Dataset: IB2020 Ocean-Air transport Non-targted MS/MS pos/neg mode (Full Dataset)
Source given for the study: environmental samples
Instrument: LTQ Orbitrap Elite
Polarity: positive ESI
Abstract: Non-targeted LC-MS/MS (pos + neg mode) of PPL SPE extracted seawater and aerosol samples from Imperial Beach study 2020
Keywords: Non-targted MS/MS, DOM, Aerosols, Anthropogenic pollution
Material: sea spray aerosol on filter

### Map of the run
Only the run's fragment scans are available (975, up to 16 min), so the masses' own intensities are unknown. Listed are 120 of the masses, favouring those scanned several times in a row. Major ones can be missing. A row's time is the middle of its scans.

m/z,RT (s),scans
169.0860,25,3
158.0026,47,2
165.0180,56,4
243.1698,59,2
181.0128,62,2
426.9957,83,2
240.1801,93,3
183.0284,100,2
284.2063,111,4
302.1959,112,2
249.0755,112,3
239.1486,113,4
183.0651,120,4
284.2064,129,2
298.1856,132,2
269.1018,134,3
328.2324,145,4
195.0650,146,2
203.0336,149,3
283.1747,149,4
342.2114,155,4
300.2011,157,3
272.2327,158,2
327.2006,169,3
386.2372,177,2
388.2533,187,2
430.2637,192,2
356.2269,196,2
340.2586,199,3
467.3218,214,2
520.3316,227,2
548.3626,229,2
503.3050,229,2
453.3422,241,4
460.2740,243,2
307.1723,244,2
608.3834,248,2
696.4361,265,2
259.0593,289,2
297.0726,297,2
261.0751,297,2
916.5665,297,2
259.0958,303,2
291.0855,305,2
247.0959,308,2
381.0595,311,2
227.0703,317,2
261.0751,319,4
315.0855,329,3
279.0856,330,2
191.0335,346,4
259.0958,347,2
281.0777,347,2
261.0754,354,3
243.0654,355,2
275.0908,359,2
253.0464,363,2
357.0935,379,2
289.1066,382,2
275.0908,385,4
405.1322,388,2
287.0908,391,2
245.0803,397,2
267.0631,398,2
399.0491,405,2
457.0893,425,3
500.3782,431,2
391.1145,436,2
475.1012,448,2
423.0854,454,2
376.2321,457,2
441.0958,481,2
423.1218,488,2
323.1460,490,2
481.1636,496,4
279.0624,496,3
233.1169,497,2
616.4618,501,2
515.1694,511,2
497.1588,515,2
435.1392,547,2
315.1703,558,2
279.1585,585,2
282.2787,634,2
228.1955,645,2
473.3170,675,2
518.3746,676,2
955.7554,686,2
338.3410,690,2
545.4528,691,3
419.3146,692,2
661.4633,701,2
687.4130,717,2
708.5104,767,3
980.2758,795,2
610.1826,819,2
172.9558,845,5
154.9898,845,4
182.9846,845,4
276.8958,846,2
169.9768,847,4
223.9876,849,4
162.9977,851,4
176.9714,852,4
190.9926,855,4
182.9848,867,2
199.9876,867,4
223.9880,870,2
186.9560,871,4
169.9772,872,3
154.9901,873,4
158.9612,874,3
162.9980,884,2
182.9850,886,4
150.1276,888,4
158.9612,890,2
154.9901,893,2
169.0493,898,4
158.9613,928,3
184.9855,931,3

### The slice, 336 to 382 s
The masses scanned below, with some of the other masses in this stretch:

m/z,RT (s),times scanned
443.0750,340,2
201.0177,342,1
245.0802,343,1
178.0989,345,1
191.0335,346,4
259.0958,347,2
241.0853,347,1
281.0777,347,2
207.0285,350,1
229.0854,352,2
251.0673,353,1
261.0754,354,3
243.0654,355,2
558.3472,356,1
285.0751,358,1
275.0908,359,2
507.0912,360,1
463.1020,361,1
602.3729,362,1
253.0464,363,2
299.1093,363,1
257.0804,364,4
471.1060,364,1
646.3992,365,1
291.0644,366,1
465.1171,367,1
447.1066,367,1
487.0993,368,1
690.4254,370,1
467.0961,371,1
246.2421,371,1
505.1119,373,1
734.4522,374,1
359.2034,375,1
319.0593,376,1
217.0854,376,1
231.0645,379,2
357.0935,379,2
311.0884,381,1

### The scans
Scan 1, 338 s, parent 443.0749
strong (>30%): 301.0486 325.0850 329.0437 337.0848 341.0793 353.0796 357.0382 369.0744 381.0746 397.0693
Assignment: Ion C25H15O8+, likely [M+H]+ of C25H14O8; structure open. Confidence 0.85.
Assigned peaks:
  397.0693 C24H13O6+ (CH2O2 lost)
  381.0746 C24H13O5+ (CH2O3 lost)
  369.0744 C23H13O5+ (C2H2O3 lost)
  353.0796 C23H13O4+ (C2H2O4 lost)
  341.0793 C22H13O4+
  337.0848 C23H13O3+
  325.0850 C22H13O3+

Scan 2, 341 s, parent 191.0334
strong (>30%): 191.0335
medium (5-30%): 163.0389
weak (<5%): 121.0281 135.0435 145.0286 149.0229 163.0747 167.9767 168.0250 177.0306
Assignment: Ion C10H7O4+, likely [M+H]+ of C10H6O4; structure open. Confidence 0.76.
Assigned peaks:
  191.0335 precursor
  163.0389 C9H7O3+ (CO lost)
  149.0229 C8H5O3+ (C2H2O lost)
  145.0286 C9H5O2+ (CH2O2 lost)
  135.0435 C8H7O2+ (C2O2 lost)
  121.0281 C7H5O2+ (C3H2O2 lost)
Ranked candidates for C10H6O4 [M+H]+:
  0.19 5,8-Dihydroxy-1,4-naphthoquinone, O=C1C=CC(=O)c2c(O)ccc(O)c21
  0.15 2-Hydroxyjuglone, O=C1C(O)=CC(=O)c2c(O)cccc21
  0.04 3-Hydroxyjuglone, O=C1C=C(O)C(=O)c2c(O)cccc21
  0.62 something else

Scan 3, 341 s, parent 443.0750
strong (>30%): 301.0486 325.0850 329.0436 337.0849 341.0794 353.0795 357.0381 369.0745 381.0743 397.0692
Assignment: Ion C25H15O8+, likely [M+H]+ of C25H14O8; structure open. Confidence 0.85.
Assigned peaks:
  397.0692 C24H13O6+ (CH2O2 lost)
  381.0743 C24H13O5+ (CH2O3 lost)
  369.0745 C23H13O5+ (C2H2O3 lost)
  353.0795 C23H13O4+ (C2H2O4 lost)
  341.0794 C22H13O4+
  337.0849 C23H13O3+
  325.0850 C22H13O3+

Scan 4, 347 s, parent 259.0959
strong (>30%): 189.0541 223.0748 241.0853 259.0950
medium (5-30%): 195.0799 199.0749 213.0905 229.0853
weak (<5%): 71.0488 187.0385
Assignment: Ion C15H15O4+, likely [M+H]+ of C15H14O4; structure open. Confidence 0.96.
Assigned peaks:
  259.0950 precursor
  241.0853 C15H13O3+ (H2O lost)
  229.0853 C14H13O3+ (CH2O lost)
  223.0748 C15H11O2+ (2 H2O lost)
  213.0905 C14H13O2+ (CH2O2 lost)
  199.0749 C13H11O2+ (C2H4O2 lost)
  195.0799 C14H11O+ (CH2O2 + H2O lost)
  189.0541 C11H9O3+ (C4H6O lost)
  187.0385 C11H7O3+ (C4H8O lost)
  71.0488 C4H7O+

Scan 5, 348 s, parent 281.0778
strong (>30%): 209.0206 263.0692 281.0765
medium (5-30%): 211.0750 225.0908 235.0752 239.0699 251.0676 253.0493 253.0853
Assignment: Elutes with scan 4, and the two masses fit one molecule, C15H14O4, as [M+H]+ there and [M+Na]+ here. So this ion is probably C15H14NaO4+.

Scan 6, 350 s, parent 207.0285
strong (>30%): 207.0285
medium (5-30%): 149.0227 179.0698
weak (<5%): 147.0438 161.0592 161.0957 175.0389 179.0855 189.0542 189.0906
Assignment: Ion formula probably C10H7O5+. This spectrum alone may not be enough to confirm it.

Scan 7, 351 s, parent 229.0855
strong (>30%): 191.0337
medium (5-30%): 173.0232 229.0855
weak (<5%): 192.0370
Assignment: Ion C14H13O3+, likely [M+H]+ of C14H12O3; structure open. Some main peaks are unassigned, so the spectrum may be mixed.

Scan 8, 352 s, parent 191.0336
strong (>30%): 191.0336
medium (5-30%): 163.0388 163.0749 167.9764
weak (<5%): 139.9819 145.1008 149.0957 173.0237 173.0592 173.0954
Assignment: Ion C10H7O4+, likely [M+H]+ of C10H6O4; structure open.

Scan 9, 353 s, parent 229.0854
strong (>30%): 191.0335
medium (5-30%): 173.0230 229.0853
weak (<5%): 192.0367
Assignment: Ion C14H13O3+, likely [M+H]+ of C14H12O3; structure open. Some main peaks are unassigned, so the spectrum may be mixed.

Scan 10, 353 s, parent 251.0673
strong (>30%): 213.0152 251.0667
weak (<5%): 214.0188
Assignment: Elutes with scan 7, and the two masses fit one molecule, C14H12O3, as [M+H]+ there and [M+Na]+ here. That would make the ion C14H12NaO3+.

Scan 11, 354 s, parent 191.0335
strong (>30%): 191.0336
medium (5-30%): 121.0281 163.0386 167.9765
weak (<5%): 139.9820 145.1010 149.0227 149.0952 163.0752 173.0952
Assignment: Ion C10H7O4+, likely [M+H]+ of C10H6O4; structure open.

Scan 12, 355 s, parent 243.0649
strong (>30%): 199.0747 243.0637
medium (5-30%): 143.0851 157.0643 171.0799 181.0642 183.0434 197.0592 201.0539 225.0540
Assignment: Composition C14H11O4+; not identified further. Confidence 0.99.
Assigned peaks:
  243.0637 precursor
  225.0540 C14H9O3+ (H2O lost)
  201.0539 C12H9O3+ (C2H2O lost)
  199.0747 C13H11O2+ (CO2 lost)
  197.0592 C13H9O2+ (CH2O2 lost)
  183.0434 C12H7O2+ (C2H4O2 lost)
  181.0642 C13H9O+ (CH2O3 lost)
  171.0799 C12H11O+ (C2O3 lost)
  157.0643 C11H9O+ (C3H2O3 lost)
  143.0851 C11H11+ (C3O4 lost)

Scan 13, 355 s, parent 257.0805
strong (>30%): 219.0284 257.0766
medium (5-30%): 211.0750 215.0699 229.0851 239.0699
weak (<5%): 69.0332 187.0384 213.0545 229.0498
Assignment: Ion formula probably C15H13O4+.

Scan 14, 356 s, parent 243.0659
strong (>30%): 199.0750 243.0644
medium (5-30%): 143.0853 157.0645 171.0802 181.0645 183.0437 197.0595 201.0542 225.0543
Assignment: Composition C14H11O4+; not identified further. Confidence 0.99.
Assigned peaks:
  243.0644 precursor
  225.0543 C14H9O3+ (H2O lost)
  201.0542 C12H9O3+ (C2H2O lost)
  199.0750 C13H11O2+ (CO2 lost)
  197.0595 C13H9O2+ (CH2O2 lost)
  183.0437 C12H7O2+ (C2H4O2 lost)
  181.0645 C13H9O+ (CH2O3 lost)
  171.0802 C12H11O+ (C2O3 lost)
  157.0645 C11H9O+ (C3H2O3 lost)
  143.0853 C11H11+ (C3O4 lost)

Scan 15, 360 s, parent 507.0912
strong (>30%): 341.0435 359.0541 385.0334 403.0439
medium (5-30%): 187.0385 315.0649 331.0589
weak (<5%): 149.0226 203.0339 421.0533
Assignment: Ranked ion formulas (unconfirmed): C26H19O11+, score 0.86. Assuming C26H19O11+: assigned product ions: 421.0533 C22H13O9+, 359.0541 C21H11O6+, 331.0589 C20H11O5+, 315.0649 C20H11O4+, 187.0385 C11H7O3+.

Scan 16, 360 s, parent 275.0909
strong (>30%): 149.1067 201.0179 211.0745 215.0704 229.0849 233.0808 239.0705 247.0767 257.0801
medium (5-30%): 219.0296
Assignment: Composition C15H15O5+; not identified further. Confidence 0.99.
Assigned peaks:
  257.0801 C15H13O4+ (H2O lost)
  233.0808 C13H13O4+ (C2H2O lost)
  229.0849 C14H13O3+ (CH2O2 lost)
  215.0704 C13H11O3+ (C2H4O2 lost)
  211.0745 C14H11O2+ (CH2O2 + H2O lost)

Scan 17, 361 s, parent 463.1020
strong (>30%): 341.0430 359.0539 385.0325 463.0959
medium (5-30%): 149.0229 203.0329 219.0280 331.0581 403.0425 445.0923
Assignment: Ion formula probably C25H19O9+. Confidence 0.83.
Assigned peaks:
  463.0959 precursor
  359.0539 C21H11O6+
  331.0581 C20H11O5+
  219.0280 C11H7O5+
  203.0329 C11H7O4+
  149.0229 C8H5O3+
Ranked candidates for C25H18O9 [M+H]+:
  0.14 Inoscavin A, CC1=CC(=O)C2(O1)c1c(cc(C=Cc3ccc(O)c(O)c3)oc1=O)OC2c1ccc(O)c(O)c1
  0.86 something else

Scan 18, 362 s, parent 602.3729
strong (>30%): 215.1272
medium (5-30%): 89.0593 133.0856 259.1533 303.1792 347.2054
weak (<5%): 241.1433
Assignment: Ion C27H56NO13+, likely [M+NH4]+ of C27H52O13; structure open. Confidence 0.98.
Assigned peaks:
  303.1792 C15H27O6+
  259.1533 C13H23O5+
  215.1272 C11H19O4+
  133.0856 C6H13O3+
  89.0593 C4H9O2+
Ranked candidates for C27H52O13 [M+NH4]+:
  0.15 O=C(O)CCCCCCCC(=O)OCCOCCOCCOCCOCCOCCOCCOCCOCCO (in silico)
  0.07 O=C(CCCCCCCC(=O)OCCOCCOCCOCCOCCO)OCCOCCOCCOCCO (in silico)
  0.78 something else

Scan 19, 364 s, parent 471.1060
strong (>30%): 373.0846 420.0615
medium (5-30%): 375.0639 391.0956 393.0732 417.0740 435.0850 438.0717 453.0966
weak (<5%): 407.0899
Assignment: Level 4: C27H19O8+.
Assigned peaks:
  453.0966 C27H17O7+ (H2O lost)
  438.0717 C26H14O7+•
  435.0850 C27H15O6+ (2 H2O lost)
  393.0732 C25H13O5+ (C2H6O3 lost)
  391.0956 C26H15O4+ (CH4O4 lost)

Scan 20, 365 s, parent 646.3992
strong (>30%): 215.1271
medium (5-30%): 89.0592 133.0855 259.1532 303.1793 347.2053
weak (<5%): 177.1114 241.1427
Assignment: Ion C29H60NO14+, likely [M+NH4]+ of C29H56O14; structure open. Confidence 0.99.
Assigned peaks:
  347.2053 C17H31O7+
  303.1793 C15H27O6+
  259.1532 C13H23O5+
  215.1271 C11H19O4+
  133.0855 C6H13O3+
  89.0592 C4H9O2+
Ranked candidates for C29H56O14 [M+NH4]+:
  0.16 O=C(O)CCCCCCCC(=O)OCCOCCOCCOCCOCCOCCOCCOCCOCCOCCO (in silico)
  0.84 something else

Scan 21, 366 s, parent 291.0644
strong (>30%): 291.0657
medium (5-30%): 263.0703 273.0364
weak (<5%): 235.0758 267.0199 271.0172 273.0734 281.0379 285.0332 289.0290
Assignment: Ion formula probably C18H11O4+.

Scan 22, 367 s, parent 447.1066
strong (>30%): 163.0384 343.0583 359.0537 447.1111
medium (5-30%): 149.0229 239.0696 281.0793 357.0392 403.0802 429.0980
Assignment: Ranked ion formulas (unconfirmed): C26H15N4O4+, score 0.13.

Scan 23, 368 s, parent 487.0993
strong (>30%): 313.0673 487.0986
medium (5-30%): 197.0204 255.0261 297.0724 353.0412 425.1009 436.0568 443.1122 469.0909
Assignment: Ion C25H20NaO9+, likely [M+Na]+ of C25H20O9; structure open. This ion alone may not settle the call. Confidence 0.73.
Assigned peaks:
  487.0986 precursor
  313.0673 C15H14NaO6+
  297.0724 C15H14NaO5+
  255.0261 C12H8NaO5+
  197.0204 C10H6NaO3+

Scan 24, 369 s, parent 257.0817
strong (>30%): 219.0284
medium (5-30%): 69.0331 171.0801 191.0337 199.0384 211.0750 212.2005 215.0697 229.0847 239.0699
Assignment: Composition C15H13O4+; not identified further.

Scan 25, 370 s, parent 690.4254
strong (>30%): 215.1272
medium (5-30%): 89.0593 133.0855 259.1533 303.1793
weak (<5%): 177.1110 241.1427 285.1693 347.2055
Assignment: Ion C31H64NO15+, likely [M+NH4]+ of C31H60O15; structure open. Confidence 0.99.
Assigned peaks:
  347.2055 C17H31O7+
  303.1793 C15H27O6+
  259.1533 C13H23O5+
  241.1427 C13H21O4+
  215.1272 C11H19O4+
  133.0855 C6H13O3+
  89.0593 C4H9O2+
Ranked candidates for C31H60O15 [M+NH4]+:
  0.20 O=C(O)CCCCCCCC(=O)OCCOCCOCCOCCOCCOCCOCCOCCOCCOCCOCCO (in silico)
  0.80 something else

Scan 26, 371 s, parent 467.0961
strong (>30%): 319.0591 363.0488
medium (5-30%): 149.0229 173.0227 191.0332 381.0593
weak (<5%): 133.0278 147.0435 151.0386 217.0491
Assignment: Ion formula probably C24H19O10+. Confidence 0.67.
Assigned peaks:
  381.0593 C20H13O8+ (C4H6O2 lost)
  363.0488 C20H11O7+
  319.0591 C19H11O5+
  191.0332 C10H7O4+
  149.0229 C8H5O3+
  147.0435 C9H7O2+

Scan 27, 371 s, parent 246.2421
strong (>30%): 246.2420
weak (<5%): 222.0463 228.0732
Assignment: Composition C14H32NO2+; not identified further. A better scan would help confirm this.

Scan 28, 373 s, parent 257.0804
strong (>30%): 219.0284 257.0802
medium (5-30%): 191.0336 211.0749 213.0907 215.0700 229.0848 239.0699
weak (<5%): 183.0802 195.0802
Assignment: Composition C15H13O4+; not identified further.

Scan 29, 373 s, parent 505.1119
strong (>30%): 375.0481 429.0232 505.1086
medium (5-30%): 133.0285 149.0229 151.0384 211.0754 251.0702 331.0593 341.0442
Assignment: Not annotated.

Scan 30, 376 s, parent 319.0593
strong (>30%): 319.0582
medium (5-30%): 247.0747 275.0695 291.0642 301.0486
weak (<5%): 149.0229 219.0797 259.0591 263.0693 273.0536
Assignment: Composition C19H11O5+; not identified further. Confidence 0.96.
Assigned peaks:
  319.0582 precursor
  291.0642 C18H11O4+ (CO lost)
  275.0695 C18H11O3+ (CO2 lost)
  263.0693 C17H11O3+ (C2O2 lost)
  247.0747 C17H11O2+ (C2O3 lost)
  219.0797 C16H11O+ (C3O4 lost)

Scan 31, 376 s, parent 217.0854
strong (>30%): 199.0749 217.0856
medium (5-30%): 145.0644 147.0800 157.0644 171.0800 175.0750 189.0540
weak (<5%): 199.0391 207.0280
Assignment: Composition C13H13O3+; not identified further. Confidence 1.00.
Assigned peaks:
  217.0856 precursor
  199.0749 C13H11O2+ (H2O lost)
  189.0540 C11H9O3+ (C2H4 lost)
  175.0750 C11H11O2+ (C2H2O lost)
  171.0800 C12H11O+ (CH2O2 lost)
  157.0644 C11H9O+ (C2H4O2 lost)
  147.0800 C10H11O+ (C3H2O2 lost)
  145.0644 C10H9O+ (C3H4O2 lost)

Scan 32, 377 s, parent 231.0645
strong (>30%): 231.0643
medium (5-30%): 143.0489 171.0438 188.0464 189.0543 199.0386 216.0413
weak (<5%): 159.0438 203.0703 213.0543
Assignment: Composition C13H11O4+; not identified further. Confidence 1.00.
Assigned peaks:
  231.0643 precursor
  216.0413 C12H8O4+•
  213.0543 C13H9O3+ (H2O lost)
  203.0703 C12H11O3+ (CO lost)
  199.0386 C12H7O3+ (CH4O lost)
  189.0543 C11H9O3+ (C2H2O lost)
  188.0464 C11H8O3+•
  171.0438 C11H7O2+ (C2H4O2 lost)
  159.0438 C10H7O2+ (C3H4O2 lost)
  143.0489 C10H7O+ (C3H4O3 lost)

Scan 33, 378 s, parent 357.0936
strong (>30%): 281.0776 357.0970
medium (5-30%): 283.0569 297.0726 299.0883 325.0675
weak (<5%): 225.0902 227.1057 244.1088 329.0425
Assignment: Losses from the precursor: CH4O to 325.0675, C2H4O2 to 297.0726. Ranked ion formulas (unconfirmed): C17H18NaO7+, score 0.56. Top candidate: [M+Na]+ of C17H18O7. Assuming C17H18NaO7+: assigned ions: 325.0675 C16H14NaO6+, 299.0883 C15H16NaO5+, 297.0726 C15H14NaO5+, 283.0569 C14H12NaO5+, 281.0776 C15H14NaO4+, 227.1057 C15H15O2+, 225.0902 C15H13O2+.

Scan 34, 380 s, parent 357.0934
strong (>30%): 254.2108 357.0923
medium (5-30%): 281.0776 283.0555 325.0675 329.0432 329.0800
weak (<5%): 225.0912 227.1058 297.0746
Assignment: Ion formula probably C17H18NaO7+.

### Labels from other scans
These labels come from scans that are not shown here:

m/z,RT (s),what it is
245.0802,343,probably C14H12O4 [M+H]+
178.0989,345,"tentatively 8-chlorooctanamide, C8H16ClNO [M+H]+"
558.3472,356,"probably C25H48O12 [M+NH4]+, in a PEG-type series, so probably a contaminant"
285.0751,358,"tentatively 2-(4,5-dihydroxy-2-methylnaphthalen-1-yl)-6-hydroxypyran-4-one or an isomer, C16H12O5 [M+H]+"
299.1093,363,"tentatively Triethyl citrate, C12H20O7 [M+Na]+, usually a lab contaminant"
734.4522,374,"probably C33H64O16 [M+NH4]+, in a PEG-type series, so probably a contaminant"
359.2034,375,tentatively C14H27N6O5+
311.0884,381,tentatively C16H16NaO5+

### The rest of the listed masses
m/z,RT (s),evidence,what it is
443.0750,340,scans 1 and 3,probably C25H14O8 [M+H]+
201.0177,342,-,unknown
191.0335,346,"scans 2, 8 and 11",probably C10H6O4 [M+H]+
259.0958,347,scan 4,probably C15H14O4 [M+H]+
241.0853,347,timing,probably [M+H-H2O]+ of the molecule that gives 259.0958 (C15H14O4)
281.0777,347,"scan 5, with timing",probably [M+Na]+ of the molecule that gives 259.0958 (C15H14O4)
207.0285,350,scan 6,tentatively C10H7O5+
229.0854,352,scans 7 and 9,probably C14H12O3 [M+H]+ (the spectrum may be mixed)
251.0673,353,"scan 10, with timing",probably [M+Na]+ of the molecule that gives 229.0854 (C14H12O3)
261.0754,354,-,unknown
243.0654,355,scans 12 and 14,C14H11O4+
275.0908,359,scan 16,C15H15O5+
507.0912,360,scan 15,unknown
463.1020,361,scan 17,tentatively C25H19O9+
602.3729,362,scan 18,"probably C27H52O13 [M+NH4]+, in a PEG-type series, so probably a contaminant"
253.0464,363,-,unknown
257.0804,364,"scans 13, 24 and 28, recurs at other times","tentatively C15H13O4+ (perhaps background, or a peak's tail)"
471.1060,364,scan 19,C27H19O8+
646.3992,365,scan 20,"probably C29H56O14 [M+NH4]+, in a PEG-type series, so probably a contaminant"
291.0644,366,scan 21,tentatively C18H11O4+
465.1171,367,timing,probably [M+H]+ of the molecule that gives 487.0993 (C25H20O9)
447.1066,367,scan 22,unknown
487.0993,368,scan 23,probably C25H20O9 [M+Na]+
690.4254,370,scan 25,"probably C31H60O15 [M+NH4]+, in a PEG-type series, so probably a contaminant"
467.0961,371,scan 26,tentatively C24H19O10+
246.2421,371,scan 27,probably C14H32NO2+
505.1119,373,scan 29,unknown
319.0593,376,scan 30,C19H11O5+
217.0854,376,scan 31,C13H13O3+
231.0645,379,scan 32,C13H11O4+
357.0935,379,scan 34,tentatively C17H18NaO7+

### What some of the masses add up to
- At 347 s, 3 masses probably come from one molecule, C15H14O4: 259.0958 [M+H]+, 281.0777 [M+Na]+ and 241.0853 [M+H-H2O]+.
- At 352 s, 2 masses probably come from one molecule, C14H12O3: 229.0854 [M+H]+ and 251.0673 [M+Na]+.
- At 368 s, 2 masses probably come from one molecule, C25H20O9: 487.0993 [M+Na]+ and 465.1171 [M+H]+.